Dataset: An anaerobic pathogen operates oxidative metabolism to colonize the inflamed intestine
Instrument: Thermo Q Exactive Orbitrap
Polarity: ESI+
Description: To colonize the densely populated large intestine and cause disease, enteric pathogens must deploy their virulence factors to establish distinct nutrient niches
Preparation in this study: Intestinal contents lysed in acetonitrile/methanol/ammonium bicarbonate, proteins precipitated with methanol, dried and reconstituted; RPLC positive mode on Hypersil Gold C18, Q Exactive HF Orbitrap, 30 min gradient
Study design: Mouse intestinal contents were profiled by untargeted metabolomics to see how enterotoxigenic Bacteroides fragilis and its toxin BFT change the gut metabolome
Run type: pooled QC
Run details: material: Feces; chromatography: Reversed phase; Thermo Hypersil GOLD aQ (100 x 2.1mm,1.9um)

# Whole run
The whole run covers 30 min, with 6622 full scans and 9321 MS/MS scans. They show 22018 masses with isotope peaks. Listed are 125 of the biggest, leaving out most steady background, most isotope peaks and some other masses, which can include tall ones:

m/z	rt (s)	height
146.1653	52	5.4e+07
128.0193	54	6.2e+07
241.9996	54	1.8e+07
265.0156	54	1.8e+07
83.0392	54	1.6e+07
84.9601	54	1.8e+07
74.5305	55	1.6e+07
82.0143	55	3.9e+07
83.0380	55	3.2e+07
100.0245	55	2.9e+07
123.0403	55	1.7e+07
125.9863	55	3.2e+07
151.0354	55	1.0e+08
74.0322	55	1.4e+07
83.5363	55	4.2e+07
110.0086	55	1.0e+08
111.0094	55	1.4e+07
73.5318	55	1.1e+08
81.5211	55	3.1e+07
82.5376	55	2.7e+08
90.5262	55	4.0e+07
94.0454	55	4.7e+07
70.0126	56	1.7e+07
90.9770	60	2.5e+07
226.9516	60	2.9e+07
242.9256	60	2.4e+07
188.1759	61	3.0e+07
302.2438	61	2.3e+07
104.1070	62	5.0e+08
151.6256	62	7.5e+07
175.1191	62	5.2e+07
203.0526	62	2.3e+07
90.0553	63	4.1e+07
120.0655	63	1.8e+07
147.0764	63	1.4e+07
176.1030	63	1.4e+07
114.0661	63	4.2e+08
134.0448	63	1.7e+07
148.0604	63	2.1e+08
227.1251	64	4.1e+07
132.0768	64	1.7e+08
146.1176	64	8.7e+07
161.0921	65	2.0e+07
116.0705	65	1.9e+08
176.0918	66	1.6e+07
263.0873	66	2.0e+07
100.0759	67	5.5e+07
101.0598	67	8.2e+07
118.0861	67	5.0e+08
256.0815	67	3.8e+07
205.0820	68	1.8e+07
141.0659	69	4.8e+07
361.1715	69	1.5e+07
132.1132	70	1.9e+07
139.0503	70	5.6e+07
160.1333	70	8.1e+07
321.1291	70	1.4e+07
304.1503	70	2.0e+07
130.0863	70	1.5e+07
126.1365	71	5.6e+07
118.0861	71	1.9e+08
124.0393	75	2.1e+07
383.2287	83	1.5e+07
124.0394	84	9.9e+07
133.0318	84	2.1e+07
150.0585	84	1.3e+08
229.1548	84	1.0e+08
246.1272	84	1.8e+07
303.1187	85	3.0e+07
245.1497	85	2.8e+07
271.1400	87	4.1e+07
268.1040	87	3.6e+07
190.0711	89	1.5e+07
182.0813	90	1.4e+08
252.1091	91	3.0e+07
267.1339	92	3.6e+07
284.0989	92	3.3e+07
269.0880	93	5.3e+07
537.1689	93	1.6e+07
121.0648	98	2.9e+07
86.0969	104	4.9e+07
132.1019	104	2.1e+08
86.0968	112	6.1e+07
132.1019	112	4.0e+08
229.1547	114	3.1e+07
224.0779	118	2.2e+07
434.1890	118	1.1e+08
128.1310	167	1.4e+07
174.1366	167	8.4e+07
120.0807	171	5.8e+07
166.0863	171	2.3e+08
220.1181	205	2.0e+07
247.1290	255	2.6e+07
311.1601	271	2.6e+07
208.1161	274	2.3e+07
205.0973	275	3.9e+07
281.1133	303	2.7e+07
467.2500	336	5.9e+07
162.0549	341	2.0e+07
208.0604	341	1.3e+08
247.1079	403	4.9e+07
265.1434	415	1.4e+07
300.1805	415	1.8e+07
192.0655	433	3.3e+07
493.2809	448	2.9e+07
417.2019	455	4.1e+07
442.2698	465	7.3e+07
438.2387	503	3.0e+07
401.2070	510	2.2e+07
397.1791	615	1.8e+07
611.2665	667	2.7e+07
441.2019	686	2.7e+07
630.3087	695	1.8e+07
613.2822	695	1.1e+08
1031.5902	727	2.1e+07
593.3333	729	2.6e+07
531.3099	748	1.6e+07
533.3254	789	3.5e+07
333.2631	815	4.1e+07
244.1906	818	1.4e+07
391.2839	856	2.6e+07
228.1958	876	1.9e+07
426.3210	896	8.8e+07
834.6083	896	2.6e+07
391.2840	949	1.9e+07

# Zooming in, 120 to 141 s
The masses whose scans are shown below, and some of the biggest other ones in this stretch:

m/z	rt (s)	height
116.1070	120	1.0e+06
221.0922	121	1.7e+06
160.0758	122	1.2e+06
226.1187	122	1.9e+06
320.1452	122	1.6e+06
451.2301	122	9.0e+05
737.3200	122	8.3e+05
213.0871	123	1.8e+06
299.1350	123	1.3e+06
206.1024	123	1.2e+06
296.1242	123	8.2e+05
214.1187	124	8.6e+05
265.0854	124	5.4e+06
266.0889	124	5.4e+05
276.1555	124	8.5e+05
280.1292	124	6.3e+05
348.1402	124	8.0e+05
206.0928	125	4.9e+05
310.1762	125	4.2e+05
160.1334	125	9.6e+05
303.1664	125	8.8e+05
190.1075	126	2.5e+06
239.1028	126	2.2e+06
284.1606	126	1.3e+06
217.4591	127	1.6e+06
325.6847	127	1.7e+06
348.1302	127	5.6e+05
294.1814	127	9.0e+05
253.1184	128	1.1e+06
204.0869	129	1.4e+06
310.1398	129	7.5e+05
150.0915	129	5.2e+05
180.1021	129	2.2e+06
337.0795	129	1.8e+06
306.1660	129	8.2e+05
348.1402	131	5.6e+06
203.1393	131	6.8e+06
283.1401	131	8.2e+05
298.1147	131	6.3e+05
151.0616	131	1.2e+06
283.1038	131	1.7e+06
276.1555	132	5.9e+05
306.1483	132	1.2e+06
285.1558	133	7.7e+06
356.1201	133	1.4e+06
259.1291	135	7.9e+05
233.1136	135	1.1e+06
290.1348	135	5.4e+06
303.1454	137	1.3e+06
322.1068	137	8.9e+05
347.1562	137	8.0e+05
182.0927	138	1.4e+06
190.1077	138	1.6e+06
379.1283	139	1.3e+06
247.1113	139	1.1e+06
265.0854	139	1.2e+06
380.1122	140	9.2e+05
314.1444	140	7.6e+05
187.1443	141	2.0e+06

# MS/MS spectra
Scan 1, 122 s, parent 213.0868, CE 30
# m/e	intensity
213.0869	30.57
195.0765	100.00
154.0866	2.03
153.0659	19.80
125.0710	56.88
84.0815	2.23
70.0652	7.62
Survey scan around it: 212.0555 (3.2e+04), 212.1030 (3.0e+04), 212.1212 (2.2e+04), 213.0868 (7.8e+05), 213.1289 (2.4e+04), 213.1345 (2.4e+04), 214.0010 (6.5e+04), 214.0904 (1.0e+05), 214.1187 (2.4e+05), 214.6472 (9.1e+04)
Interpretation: [M+H]+ of C9H12N2O4; a weak lead is O=C(O)CC1NC(=O)C2CCCN2C1=O or something close to it. Confidence 0.57. Class: Carboxylic acids and derivatives.
Peaks:
70.0652: C4H8N+
125.0710: C6H9N2O+ (C3H4O3 lost)
153.0659: C7H9N2O2+ (C2H4O2 lost)
195.0765: C9H11N2O3+ (H2O lost)
213.0869: C9H13N2O4+ (precursor)

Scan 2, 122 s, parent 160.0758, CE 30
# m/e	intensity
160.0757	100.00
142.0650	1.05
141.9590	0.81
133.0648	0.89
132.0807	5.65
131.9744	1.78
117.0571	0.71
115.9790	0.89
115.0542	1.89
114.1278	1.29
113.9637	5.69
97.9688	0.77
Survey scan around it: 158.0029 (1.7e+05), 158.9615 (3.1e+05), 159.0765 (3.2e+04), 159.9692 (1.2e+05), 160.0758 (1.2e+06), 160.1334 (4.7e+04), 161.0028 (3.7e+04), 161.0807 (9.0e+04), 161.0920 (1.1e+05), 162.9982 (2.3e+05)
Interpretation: Composition C10H10NO+; not identified further.

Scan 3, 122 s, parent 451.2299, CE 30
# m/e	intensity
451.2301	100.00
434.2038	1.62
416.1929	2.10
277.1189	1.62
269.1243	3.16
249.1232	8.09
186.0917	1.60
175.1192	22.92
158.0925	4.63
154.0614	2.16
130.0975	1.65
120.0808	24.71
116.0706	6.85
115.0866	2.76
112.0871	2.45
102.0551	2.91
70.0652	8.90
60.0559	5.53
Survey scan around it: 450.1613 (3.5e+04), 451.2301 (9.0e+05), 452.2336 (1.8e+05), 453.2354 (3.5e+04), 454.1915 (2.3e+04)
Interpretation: [M+H]+ of C20H30N6O6; a weak lead is Phe-Glu-Arg, NC(N)=NCCCC(NC(=O)C(CCC(=O)O)NC(=O)C(N)Cc1ccccc1)C(=O)O or something close to it. Confidence 0.52.
Peaks:
70.0652: C4H8N+
102.0551: C4H8NO2+
112.0871: C5H10N3+
115.0866: C5H11N2O+
116.0706: C5H10NO2+
120.0808: C8H10N+
130.0975: C5H12N3O+
154.0614: C6H8N3O2+
158.0925: C6H12N3O2+
175.1192: C6H15N4O2+
186.0917: C12H12NO+
249.1232: C13H17N2O3+
269.1243: C11H17N4O4+
277.1189: C14H17N2O4+
416.1929: C20H26N5O5+ (H2O + NH3 lost)
434.2038: C20H28N5O6+ (NH3 lost)
451.2301: C20H31N6O6+ (precursor)

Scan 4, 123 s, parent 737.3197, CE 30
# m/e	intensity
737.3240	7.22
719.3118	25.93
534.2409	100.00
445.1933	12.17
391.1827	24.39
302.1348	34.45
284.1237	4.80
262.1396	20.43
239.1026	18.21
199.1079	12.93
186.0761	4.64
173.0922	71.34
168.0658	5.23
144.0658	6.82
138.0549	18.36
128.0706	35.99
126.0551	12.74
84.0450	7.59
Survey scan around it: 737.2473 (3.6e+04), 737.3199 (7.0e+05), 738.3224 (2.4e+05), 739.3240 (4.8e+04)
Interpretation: [M+H]+ of C29H48N6O16; a weak lead is CC(=O)NC1C(O)OC(CO)C(O)C1OC(C)C(=O)NC(C)C(=O)NC(CCC(=O)NC(CCCC(N)C(=O)O)C(=O)NC(C)C(=O)O)C(=O)O or something close to it. Confidence 0.55.
Peaks:
84.0450: C4H6NO+
126.0551: C6H8NO2+
128.0706: C6H10NO2+
138.0549: C7H8NO2+
144.0658: C6H10NO3+
168.0658: C8H10NO3+
173.0922: C7H13N2O3+
186.0761: C8H12NO4+
199.1079: C9H15N2O3+
239.1026: C11H15N2O4+
262.1396: C10H20N3O5+
284.1237: C12H18N3O5+
302.1348: C12H20N3O6+
391.1827: C15H27N4O8+
534.2409: C21H36N5O11+
719.3118: C29H47N6O15+ (H2O lost)
737.3240: C29H49N6O16+ (precursor)

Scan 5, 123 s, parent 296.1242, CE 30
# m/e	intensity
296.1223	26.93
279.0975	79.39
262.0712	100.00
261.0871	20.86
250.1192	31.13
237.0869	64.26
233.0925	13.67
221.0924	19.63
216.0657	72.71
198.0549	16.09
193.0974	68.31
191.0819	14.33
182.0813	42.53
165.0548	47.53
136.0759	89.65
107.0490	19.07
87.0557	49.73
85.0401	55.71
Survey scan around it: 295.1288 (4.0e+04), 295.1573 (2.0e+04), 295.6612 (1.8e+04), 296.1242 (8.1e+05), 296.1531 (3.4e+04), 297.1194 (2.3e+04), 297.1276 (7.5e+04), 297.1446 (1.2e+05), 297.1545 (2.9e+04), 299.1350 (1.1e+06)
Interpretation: Composition C13H18N3O5+; not identified further. Confidence 1.00. Class: Carboxylic acids and derivatives.
Peaks:
85.0401: C3H5N2O+
87.0557: C3H7N2O+
107.0490: C7H7O+
136.0759: C8H10NO+
165.0548: C9H9O3+
182.0813: C9H12NO3+
191.0819: C10H11N2O2+
193.0974: C10H13N2O2+
198.0549: C12H8NO2+
216.0657: C12H10NO3+
221.0924: C11H13N2O3+ (C2H5NO2 lost)
233.0925: C12H13N2O3+ (CH5NO2 lost)
237.0869: C11H13N2O4+ (C2H5NO lost)
250.1192: C12H16N3O3+ (CH2O2 lost)
261.0871: C13H13N2O4+ (H2O + NH3 lost)
279.0975: C13H15N2O5+ (NH3 lost)
296.1223: C13H18N3O5+ (precursor)

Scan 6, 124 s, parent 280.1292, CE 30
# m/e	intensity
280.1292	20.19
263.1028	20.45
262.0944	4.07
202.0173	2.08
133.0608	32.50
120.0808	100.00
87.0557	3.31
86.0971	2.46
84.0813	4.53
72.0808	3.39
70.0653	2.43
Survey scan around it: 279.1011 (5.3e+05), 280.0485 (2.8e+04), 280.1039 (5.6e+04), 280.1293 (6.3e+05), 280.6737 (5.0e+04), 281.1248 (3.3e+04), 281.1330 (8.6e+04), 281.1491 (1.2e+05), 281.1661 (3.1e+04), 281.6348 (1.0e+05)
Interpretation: Likely Phe-Asn, NC(=O)CC(NC(=O)C(N)Cc1ccccc1)C(=O)O or a close isomer (C13H17N3O4, [M+H]+). Confidence 0.70.
Peaks:
84.0813: C5H10N+
120.0808: C8H10N+
133.0608: C4H9N2O3+
263.1028: C13H15N2O4+ (NH3 lost)
280.1292: C13H18N3O4+ (precursor)

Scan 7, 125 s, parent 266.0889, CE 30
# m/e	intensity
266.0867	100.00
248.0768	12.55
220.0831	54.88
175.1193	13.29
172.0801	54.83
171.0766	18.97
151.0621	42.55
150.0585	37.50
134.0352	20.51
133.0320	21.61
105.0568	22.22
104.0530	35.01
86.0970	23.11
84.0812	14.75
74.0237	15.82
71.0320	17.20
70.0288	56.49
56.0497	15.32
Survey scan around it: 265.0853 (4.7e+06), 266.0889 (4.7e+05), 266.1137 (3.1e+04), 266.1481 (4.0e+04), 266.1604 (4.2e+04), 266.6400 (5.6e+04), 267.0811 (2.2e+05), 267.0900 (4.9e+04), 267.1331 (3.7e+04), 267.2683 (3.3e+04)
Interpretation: Likely CSCCC(NC(=O)CC(N)C(=O)O)C(=O)O (C9H16N2O5S, [M+H]+). The selected precursor is its M+1 isotope peak. Confidence 0.73.

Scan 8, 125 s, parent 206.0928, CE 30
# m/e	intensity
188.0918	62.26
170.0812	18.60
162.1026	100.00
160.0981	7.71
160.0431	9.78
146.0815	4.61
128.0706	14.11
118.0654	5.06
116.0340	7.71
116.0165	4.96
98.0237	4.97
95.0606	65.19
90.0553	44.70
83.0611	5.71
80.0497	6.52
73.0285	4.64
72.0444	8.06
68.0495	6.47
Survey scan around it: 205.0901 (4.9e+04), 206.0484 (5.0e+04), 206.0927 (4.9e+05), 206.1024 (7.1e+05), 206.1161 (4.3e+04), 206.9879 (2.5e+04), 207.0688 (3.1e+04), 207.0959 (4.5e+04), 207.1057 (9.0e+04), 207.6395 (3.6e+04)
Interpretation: Neutral losses: CO2 to 162.1026. Low-mass fragments fit 162.1026 C9H12N3+, 128.0706 C6H10NO2+, 118.0654 C8H8N+, 95.0606 C5H7N2+, 90.0553 C3H8NO2+, 80.0497 C5H6N+, 72.0444 C3H6NO+, 68.0495 C4H6N+. The spectrum may be mixed.

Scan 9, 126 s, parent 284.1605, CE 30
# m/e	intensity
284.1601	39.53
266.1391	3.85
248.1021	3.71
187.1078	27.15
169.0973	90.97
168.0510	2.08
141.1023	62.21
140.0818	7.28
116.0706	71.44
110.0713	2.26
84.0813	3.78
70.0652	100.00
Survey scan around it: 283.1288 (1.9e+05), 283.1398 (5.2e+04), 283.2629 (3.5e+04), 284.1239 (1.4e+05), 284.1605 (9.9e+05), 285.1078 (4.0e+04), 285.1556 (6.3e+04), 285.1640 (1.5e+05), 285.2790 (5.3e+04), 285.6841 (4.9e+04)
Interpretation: Likely Pro-Ala-Pro, CC(NC(=O)C1CCCN1)C(=O)N1CCCC1C(=O)O or a close isomer (C13H21N3O4, [M+H]+). Confidence 0.73.
Peaks:
70.0652: C4H8N+
116.0706: C5H10NO2+
140.0818: C6H10N3O+
141.1023: C7H13N2O+
169.0973: C8H13N2O2+
187.1078: C8H15N2O3+ (C5H7NO lost)
284.1601: C13H22N3O4+ (precursor)

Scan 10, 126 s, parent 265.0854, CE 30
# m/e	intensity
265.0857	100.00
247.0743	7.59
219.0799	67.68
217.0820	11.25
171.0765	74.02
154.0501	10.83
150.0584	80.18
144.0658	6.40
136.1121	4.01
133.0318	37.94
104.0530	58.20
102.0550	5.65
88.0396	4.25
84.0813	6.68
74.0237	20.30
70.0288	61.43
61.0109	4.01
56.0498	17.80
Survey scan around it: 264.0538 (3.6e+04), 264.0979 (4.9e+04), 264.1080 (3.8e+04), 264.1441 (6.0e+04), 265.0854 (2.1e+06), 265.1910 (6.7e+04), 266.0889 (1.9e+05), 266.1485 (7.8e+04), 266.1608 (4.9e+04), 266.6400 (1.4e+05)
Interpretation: Likely CSCCC(NC(=O)CC(N)C(=O)O)C(=O)O (C9H16N2O5S, [M+H]+). Confidence 0.79.
Peaks:
56.0498: C3H6N+
61.0109: C2H5S+
70.0288: C3H4NO+
74.0237: C2H4NO2+
84.0813: C5H10N+
88.0396: C3H6NO2+
102.0550: C4H8NO2+
104.0530: C4H10NS+
133.0318: C5H9O2S+ (*C(CCSC)C(=O)O)
136.1121: C9H14N+
144.0658: C6H10NO3+
150.0584: C5H12NO2S+ (*NC(CCSC)C(=O)O)
154.0501: C7H8NO3+
171.0765: C7H11N2O3+ (C2H6O2S lost)
217.0820: C8H13N2O5+ (CH4S lost)
219.0799: C8H15N2O3S+ (CH2O2 lost)
247.0743: C9H15N2O4S+ (H2O lost)
265.0857: C9H17N2O5S+ (precursor)
Possible structures for C9H16N2O5S [M+H]+ (probability):
CSCCC(NC(=O)CC(N)C(=O)O)C(=O)O (79%)
none of these (21%)

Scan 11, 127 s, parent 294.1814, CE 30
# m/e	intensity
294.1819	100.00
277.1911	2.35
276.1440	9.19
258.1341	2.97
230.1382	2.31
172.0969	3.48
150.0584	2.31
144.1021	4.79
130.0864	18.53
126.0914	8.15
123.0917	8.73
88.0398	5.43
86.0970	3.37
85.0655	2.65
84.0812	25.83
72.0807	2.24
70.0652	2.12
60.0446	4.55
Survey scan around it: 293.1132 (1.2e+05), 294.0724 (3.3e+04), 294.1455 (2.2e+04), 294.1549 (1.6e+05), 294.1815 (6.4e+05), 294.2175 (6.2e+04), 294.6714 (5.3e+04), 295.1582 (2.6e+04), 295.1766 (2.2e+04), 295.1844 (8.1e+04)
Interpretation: Best ion formula, uncertain: C15H24N3O3+. Confidence 0.56.
Peaks:
60.0446: C2H6NO+
70.0652: C4H8N+
72.0807: C4H10N+
84.0812: C5H10N+
85.0655: C5H9O+
86.0970: C5H12N+
88.0398: C3H6NO2+
123.0917: C7H11N2+
126.0914: C7H12NO+
130.0864: C6H12NO2+
144.1021: C7H14NO2+
172.0969: C8H14NO3+
294.1819: C15H24N3O3+ (precursor)

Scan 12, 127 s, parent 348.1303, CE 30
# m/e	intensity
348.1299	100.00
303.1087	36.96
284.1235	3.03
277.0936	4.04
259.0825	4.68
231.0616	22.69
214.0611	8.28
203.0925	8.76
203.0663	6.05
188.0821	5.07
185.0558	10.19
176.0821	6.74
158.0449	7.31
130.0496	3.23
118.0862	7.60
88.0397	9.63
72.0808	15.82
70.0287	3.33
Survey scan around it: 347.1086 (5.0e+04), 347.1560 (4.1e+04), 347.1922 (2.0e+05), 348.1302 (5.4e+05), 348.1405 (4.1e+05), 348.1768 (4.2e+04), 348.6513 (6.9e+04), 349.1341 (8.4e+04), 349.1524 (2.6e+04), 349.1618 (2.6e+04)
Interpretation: Neutral losses: CH3NO to 303.1087. Low-mass fragments fit 158.0449 C6H8NO4+, 130.0496 C5H8NO3+, 118.0862 C5H12NO2+, 88.0397 C3H6NO2+, 72.0808 C4H10N+, 70.0287 C3H4NO+.

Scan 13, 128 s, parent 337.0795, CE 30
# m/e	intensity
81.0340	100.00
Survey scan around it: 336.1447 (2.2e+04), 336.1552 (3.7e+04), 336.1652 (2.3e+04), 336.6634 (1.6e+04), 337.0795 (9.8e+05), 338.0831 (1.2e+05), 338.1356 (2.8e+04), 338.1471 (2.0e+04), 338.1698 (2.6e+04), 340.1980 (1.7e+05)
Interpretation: C11H18N2O8P+; most likely C11H17N2O8P as [M+H]+. No structure assigned. Confidence 0.97.
Peaks:
81.0340: C5H5O+
Possible structures for C11H17N2O8P [M+H]+ (probability):
COP(=O)(O)OCC1OC(n2cc(C)c(=O)[nH]c2=O)CC1O (10%)
COC1CC(n2cc(C)c(=O)[nH]c2=O)OC1COP(=O)(O)O (10%)
Cc1cn(C2CC(O)C(COCP(=O)(O)O)O2)c(=O)[nH]c1=O (3%)
none of these (77%)

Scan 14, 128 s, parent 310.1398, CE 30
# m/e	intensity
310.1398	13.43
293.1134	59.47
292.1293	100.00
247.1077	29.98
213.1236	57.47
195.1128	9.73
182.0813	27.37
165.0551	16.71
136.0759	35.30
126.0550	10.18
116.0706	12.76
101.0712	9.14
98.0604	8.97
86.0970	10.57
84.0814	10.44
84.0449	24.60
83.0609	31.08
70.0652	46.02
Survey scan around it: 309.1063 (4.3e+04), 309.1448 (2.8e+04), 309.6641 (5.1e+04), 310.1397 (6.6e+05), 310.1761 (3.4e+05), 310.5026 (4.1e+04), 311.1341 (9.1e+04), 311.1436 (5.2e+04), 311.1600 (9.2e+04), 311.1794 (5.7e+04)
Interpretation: [M+H]+ of C14H19N3O5; a weak lead is Gln-Tyr, NC(=O)CCC(N)C(=O)NC(Cc1ccc(O)cc1)C(=O)O or something close to it. Confidence 0.69.
Peaks:
70.0652: C4H8N+
83.0609: C4H7N2+
84.0449: C4H6NO+
84.0814: C5H10N+
86.0970: C5H12N+
98.0604: C5H8NO+
101.0712: C4H9N2O+
116.0706: C5H10NO2+
126.0550: C6H8NO2+
136.0759: C8H10NO+
165.0551: C9H9O3+
182.0813: C9H12NO3+
195.1128: C10H15N2O2+
213.1236: C10H17N2O3+ (C4H3NO2 lost)
247.1077: C13H15N2O3+ (CH5NO2 lost)
292.1293: C14H18N3O4+ (H2O lost)
293.1134: C14H17N2O5+ (NH3 lost)
310.1398: C14H20N3O5+ (precursor)

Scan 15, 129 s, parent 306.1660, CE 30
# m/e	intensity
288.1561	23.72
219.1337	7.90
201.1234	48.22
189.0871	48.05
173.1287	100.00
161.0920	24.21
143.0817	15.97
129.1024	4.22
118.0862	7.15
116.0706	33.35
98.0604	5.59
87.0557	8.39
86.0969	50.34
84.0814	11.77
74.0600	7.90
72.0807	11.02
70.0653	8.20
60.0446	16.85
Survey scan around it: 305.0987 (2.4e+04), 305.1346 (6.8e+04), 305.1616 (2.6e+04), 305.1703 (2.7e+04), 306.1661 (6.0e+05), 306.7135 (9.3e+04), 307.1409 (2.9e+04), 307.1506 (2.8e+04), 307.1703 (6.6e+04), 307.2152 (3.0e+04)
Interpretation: C12H24N3O6+; most likely C12H23N3O6 as [M+H]+. No structure assigned. Confidence 0.95.
Peaks:
60.0446: C2H6NO+
70.0653: C4H8N+
72.0807: C4H10N+
74.0600: C3H8NO+
84.0814: C5H10N+
86.0969: C5H12N+
87.0557: C3H7N2O+
98.0604: C5H8NO+
116.0706: C5H10NO2+
118.0862: C5H12NO2+
129.1024: C6H13N2O+
143.0817: C6H11N2O2+
161.0920: C6H13N2O3+
173.1287: C8H17N2O2+
189.0871: C7H13N2O4+
201.1234: C9H17N2O3+
219.1337: C9H19N2O4+ (C3H5NO2 lost)
288.1561: C12H22N3O5+ (H2O lost)
Possible structures for C12H23N3O6 [M+H]+ (probability):
Ser-Leu-Ser, CC(C)CC(NC(=O)C(N)CO)C(=O)NC(CO)C(=O)O (16%)
Ser-Ile-Ser, CCC(C)C(NC(=O)C(N)CO)C(=O)NC(CO)C(=O)O (4%)
none of these (80%)

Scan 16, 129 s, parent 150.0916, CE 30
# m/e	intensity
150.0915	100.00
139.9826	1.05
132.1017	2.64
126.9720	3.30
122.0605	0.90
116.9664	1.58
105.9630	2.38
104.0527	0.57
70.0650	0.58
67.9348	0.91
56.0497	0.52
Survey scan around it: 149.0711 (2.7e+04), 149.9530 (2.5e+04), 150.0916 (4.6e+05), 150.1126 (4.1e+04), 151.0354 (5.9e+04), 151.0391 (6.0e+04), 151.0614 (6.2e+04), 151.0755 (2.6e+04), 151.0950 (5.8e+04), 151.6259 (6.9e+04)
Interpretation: Neutral losses: C2H4 to 122.0605. Low-mass fragments fit 122.0605 C7H8NO+, 70.0650 C4H8N+, 56.0497 C3H6N+. Often a marker: 70.0650 (proline immonium); isomers are possible.

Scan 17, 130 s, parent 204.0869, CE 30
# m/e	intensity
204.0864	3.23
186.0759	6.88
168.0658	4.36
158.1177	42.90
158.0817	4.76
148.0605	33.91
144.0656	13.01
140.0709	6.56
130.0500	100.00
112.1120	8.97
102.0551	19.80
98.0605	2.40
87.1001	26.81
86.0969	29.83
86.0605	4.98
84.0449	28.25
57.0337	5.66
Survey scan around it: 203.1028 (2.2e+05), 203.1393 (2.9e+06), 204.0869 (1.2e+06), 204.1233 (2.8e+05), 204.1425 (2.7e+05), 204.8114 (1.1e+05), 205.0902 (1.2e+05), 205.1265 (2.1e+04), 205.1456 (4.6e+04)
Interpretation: [M+H]+ of C8H13NO5; a weak lead is 2-(propanoylamino)pentanedioic acid, CCC(=O)NC(CCC(=O)O)C(=O)O or something close to it. Confidence 0.59.
Peaks:
57.0337: C3H5O+
84.0449: C4H6NO+
86.0605: C4H8NO+
86.0969: C5H12N+
102.0551: C4H8NO2+
130.0500: C5H8NO3+ (C3H6O2 lost)
140.0709: C7H10NO2+ (CH2O2 + H2O lost)
144.0656: C6H10NO3+ (C2H4O2 lost)
148.0605: C5H10NO4+ (C3H4O lost)
158.0817: C7H12NO3+ (CH2O2 lost)
168.0658: C8H10NO3+ (2 H2O lost)
186.0759: C8H12NO4+ (H2O lost)
204.0864: C8H14NO5+ (precursor)
Possible structures for C8H13NO5 [M+H]+ (probability):
2-(propanoylamino)pentanedioic acid, CCC(=O)NC(CCC(=O)O)C(=O)O (42%)
none of these (58%)

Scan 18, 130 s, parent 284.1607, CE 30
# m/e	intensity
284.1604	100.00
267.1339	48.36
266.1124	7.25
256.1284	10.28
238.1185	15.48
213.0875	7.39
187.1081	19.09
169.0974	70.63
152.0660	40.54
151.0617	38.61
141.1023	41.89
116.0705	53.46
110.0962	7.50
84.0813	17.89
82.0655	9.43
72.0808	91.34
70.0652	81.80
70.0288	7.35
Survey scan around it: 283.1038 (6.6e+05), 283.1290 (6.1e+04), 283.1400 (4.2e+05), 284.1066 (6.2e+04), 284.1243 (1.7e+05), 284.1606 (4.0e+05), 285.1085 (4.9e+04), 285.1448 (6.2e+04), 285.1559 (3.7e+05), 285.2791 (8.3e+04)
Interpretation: C13H22N3O4+; most likely C13H21N3O4 as [M+H]+. No structure assigned. Confidence 0.82.
Peaks:
70.0288: C3H4NO+
70.0652: C4H8N+
72.0808: C4H10N+
82.0655: C5H8N+
84.0813: C5H10N+
110.0962: C7H12N+
116.0705: C5H10NO2+
141.1023: C7H13N2O+
152.0660: C3H10N3O4+
169.0974: C8H13N2O2+
187.1081: C8H15N2O3+ (C5H7NO lost)
213.0875: C9H13N2O4+ (C4H9N lost)
238.1185: C11H16N3O3+ (C2H6O lost)
256.1284: C11H18N3O4+ (C2H4 lost)
267.1339: C13H19N2O4+ (NH3 lost)
284.1604: C13H22N3O4+ (precursor)

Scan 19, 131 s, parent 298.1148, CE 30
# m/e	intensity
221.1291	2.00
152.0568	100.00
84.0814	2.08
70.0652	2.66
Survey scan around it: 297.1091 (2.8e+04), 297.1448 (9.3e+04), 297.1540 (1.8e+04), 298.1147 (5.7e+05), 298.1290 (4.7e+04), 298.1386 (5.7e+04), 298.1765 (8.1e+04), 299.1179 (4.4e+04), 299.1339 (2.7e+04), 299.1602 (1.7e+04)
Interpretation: Composition C11H16N5O5+; not identified further. Confidence 1.00.
Peaks:
152.0568: C5H6N5O+

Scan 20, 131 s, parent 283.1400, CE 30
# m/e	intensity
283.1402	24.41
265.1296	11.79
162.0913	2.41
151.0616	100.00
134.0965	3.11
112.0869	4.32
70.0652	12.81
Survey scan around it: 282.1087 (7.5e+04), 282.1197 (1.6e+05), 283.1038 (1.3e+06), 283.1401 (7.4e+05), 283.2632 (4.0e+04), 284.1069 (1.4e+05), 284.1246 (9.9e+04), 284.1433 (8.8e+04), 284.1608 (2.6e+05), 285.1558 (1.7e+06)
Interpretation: C12H19N4O4+; most likely C12H18N4O4 as [M+H]+. No structure assigned. Confidence 0.71. The spectrum may be mixed.
Peaks:
70.0652: C4H8N+
112.0869: C5H10N3+
151.0616: C6H7N4O+
265.1296: C12H17N4O3+ (H2O lost)
283.1402: C12H19N4O4+ (precursor)

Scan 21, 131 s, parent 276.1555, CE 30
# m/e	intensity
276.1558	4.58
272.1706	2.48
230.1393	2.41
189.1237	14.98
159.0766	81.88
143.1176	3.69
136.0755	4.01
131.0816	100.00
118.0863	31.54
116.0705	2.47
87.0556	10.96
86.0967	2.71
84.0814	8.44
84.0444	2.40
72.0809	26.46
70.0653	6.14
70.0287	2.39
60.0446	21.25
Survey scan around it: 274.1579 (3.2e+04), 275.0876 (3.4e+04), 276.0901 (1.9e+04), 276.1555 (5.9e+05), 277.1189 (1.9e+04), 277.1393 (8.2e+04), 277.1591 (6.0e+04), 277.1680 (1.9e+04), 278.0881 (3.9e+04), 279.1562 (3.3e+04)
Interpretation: C11H22N3O5+; most likely C11H21N3O5 as [M+H]+. No structure assigned. Confidence 0.98.
Peaks:
60.0446: C2H6NO+
70.0653: C4H8N+
72.0809: C4H10N+
84.0814: C5H10N+
87.0556: C3H7N2O+
118.0863: C5H12NO2+
131.0816: C5H11N2O2+
136.0755: C8H10NO+
159.0766: C6H11N2O3+
189.1237: C8H17N2O3+ (C3H5NO2 lost)
276.1558: C11H22N3O5+ (precursor)
Possible structures for C11H21N3O5 [M+H]+ (probability):
Ser-Ala-Val, CC(NC(=O)C(N)CO)C(=O)NC(C(=O)O)C(C)C (41%)
Ala-Ser-Val, CC(N)C(=O)NC(CO)C(=O)NC(C(=O)O)C(C)C (3%)
none of these (56%)

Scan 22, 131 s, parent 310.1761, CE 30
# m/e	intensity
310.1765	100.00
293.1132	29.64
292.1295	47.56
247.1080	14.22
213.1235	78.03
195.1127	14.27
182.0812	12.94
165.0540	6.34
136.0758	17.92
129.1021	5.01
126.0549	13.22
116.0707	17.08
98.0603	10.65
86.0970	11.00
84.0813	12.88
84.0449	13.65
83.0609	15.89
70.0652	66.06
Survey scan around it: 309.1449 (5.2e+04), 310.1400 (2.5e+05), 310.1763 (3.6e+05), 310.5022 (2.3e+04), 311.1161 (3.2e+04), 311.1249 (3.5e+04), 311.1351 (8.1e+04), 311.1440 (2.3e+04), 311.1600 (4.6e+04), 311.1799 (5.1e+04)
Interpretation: Best ion formula, uncertain: C15H24N3O4+. Confidence 0.62.
Peaks:
70.0652: C4H8N+
83.0609: C4H7N2+
84.0449: C4H6NO+
84.0813: C5H10N+
86.0970: C5H12N+
98.0603: C5H8NO+
116.0707: C5H10NO2+
126.0549: C6H8NO2+
129.1021: C6H13N2O+
136.0758: C8H10NO+
165.0540: C9H9O3+
182.0812: C9H12NO3+
195.1127: C10H15N2O2+
213.1235: C10H17N2O3+ (C5H7NO lost)
247.1080: C13H15N2O3+
310.1765: C15H24N3O4+ (precursor)

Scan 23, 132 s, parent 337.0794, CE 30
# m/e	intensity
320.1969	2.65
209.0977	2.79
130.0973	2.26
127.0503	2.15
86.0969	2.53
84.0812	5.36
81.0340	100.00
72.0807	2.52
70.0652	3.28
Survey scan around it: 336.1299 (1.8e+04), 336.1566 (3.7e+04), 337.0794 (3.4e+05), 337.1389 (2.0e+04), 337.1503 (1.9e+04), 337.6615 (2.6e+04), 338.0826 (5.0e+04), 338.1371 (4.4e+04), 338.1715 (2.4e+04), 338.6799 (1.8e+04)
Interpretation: C11H18N2O8P+; most likely C11H17N2O8P as [M+H]+. No structure assigned. Confidence 0.96.
Peaks:
81.0340: C5H5O+
84.0812: C5H10N+
Possible structures for C11H17N2O8P [M+H]+ (probability):
COP(=O)(O)OCC1OC(n2cc(C)c(=O)[nH]c2=O)CC1O (10%)
COC1CC(n2cc(C)c(=O)[nH]c2=O)OC1COP(=O)(O)O (10%)
Cc1cn(C2CC(O)C(COCP(=O)(O)O)O2)c(=O)[nH]c1=O (3%)
none of these (77%)

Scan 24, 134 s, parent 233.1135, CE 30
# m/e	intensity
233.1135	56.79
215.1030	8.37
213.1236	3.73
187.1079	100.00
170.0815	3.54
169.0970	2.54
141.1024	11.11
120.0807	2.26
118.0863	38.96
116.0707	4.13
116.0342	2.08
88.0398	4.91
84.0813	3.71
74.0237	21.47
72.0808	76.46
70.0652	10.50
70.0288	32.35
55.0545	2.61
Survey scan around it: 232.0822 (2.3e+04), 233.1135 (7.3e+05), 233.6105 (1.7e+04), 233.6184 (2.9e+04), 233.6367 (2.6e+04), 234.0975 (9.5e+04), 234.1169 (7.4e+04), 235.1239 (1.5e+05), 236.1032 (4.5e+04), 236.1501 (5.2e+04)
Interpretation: Composition C9H17N2O5+; not identified further. Confidence 1.00.
Peaks:
70.0288: C3H4NO+
70.0652: C4H8N+
72.0808: C4H10N+
74.0237: C2H4NO2+
88.0398: C3H6NO2+
116.0707: C5H10NO2+
118.0863: C5H12NO2+
141.1024: C7H13N2O+ (C2H4O4 lost)
187.1079: C8H15N2O3+ (CH2O2 lost)
215.1030: C9H15N2O4+ (H2O lost)
233.1135: C9H17N2O5+ (precursor)

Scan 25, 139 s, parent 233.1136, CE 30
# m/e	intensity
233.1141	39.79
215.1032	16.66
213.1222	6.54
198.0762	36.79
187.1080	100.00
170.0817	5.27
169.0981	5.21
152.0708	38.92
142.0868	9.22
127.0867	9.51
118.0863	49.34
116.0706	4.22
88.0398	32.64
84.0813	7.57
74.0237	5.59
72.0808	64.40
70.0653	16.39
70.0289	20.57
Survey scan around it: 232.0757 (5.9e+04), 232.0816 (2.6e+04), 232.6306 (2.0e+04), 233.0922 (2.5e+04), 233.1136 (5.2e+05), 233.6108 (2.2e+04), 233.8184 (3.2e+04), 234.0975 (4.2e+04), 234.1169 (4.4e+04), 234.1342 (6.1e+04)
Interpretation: Composition C9H17N2O5+; not identified further. Confidence 1.00. Class: Carboxylic acids and derivatives.
Peaks:
70.0289: C3H4NO+
70.0653: C4H8N+
72.0808: C4H10N+
74.0237: C2H4NO2+
84.0813: C5H10N+
88.0398: C3H6NO2+
116.0706: C5H10NO2+
118.0863: C5H12NO2+
127.0867: C6H11N2O+
142.0868: C7H12NO2+ (C2H5NO3 lost)
152.0708: C8H10NO2+
169.0981: C8H13N2O2+ (CH2O2 + H2O lost)
170.0817: C8H12NO3+ (CH5NO2 lost)
187.1080: C8H15N2O3+ (CH2O2 lost)
198.0762: C9H12NO4+ (H2O + NH3 lost)
215.1032: C9H15N2O4+ (H2O lost)
233.1141: C9H17N2O5+ (precursor)

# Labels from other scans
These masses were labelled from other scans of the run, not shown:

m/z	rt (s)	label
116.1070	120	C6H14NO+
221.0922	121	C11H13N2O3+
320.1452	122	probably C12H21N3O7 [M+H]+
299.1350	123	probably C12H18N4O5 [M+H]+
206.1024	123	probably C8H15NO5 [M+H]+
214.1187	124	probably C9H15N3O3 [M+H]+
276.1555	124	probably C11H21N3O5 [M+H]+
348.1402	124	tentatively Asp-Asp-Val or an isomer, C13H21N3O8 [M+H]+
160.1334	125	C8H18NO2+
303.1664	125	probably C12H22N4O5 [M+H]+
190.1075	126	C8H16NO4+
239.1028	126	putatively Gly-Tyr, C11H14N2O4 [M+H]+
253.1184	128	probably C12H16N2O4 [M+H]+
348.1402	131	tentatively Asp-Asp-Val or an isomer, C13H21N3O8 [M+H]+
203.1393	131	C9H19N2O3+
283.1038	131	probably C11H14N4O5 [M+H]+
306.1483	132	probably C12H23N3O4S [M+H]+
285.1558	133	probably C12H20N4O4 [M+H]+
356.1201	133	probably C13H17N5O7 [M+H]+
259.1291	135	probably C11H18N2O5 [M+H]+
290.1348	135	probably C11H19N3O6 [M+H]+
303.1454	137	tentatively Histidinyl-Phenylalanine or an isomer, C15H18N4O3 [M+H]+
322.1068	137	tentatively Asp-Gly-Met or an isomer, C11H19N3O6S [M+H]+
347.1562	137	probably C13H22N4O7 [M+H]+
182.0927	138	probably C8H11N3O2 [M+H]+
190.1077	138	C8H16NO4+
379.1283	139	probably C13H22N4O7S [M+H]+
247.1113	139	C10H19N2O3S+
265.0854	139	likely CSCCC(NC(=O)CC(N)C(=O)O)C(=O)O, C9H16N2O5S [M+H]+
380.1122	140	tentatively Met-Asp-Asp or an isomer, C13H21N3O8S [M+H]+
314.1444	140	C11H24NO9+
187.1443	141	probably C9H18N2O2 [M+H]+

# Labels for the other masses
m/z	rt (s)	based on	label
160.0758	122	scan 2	probably C10H10NO+
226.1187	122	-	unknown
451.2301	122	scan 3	tentatively Phe-Glu-Arg or an isomer, C20H30N6O6 [M+H]+
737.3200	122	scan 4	tentatively CC(=O)NC1C(O)OC(CO)C(O)C1OC(C)C(=O)NC(C)C(=O)NC(CCC(=O)NC(CCCC(N)C(=O)O)C(=O)NC(C)C(=O)O)C(=O)O or an isomer, C29H48N6O16 [M+H]+
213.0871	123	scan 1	tentatively O=C(O)CC1NC(=O)C2CCCN2C1=O or an isomer, C9H12N2O4 [M+H]+
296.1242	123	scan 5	C13H18N3O5+
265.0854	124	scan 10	likely CSCCC(NC(=O)CC(N)C(=O)O)C(=O)O, C9H16N2O5S [M+H]+
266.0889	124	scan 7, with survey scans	probably an isotope peak of 265.0854
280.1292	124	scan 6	likely Phe-Asn or an isomer, C13H17N3O4 [M+H]+
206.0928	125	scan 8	unknown
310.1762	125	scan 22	tentatively C15H24N3O4+
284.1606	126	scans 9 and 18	likely Pro-Ala-Pro or an isomer, C13H21N3O4 [M+H]+
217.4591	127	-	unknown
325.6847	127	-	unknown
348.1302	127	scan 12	unknown
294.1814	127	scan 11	tentatively C15H24N3O3+
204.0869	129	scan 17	tentatively 2-(propanoylamino)pentanedioic acid or an isomer, C8H13NO5 [M+H]+
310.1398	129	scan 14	tentatively Gln-Tyr or an isomer, C14H19N3O5 [M+H]+
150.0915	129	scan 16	unknown
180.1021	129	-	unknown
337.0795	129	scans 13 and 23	probably C11H17N2O8P [M+H]+
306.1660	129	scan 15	probably C12H23N3O6 [M+H]+
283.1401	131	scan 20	probably C12H18N4O4 [M+H]+ (the spectrum may be mixed)
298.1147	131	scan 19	C11H16N5O5+
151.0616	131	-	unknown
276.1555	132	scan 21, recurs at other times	probably C11H21N3O5 [M+H]+ (perhaps background, or a peak's tail)
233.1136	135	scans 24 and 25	C9H17N2O5+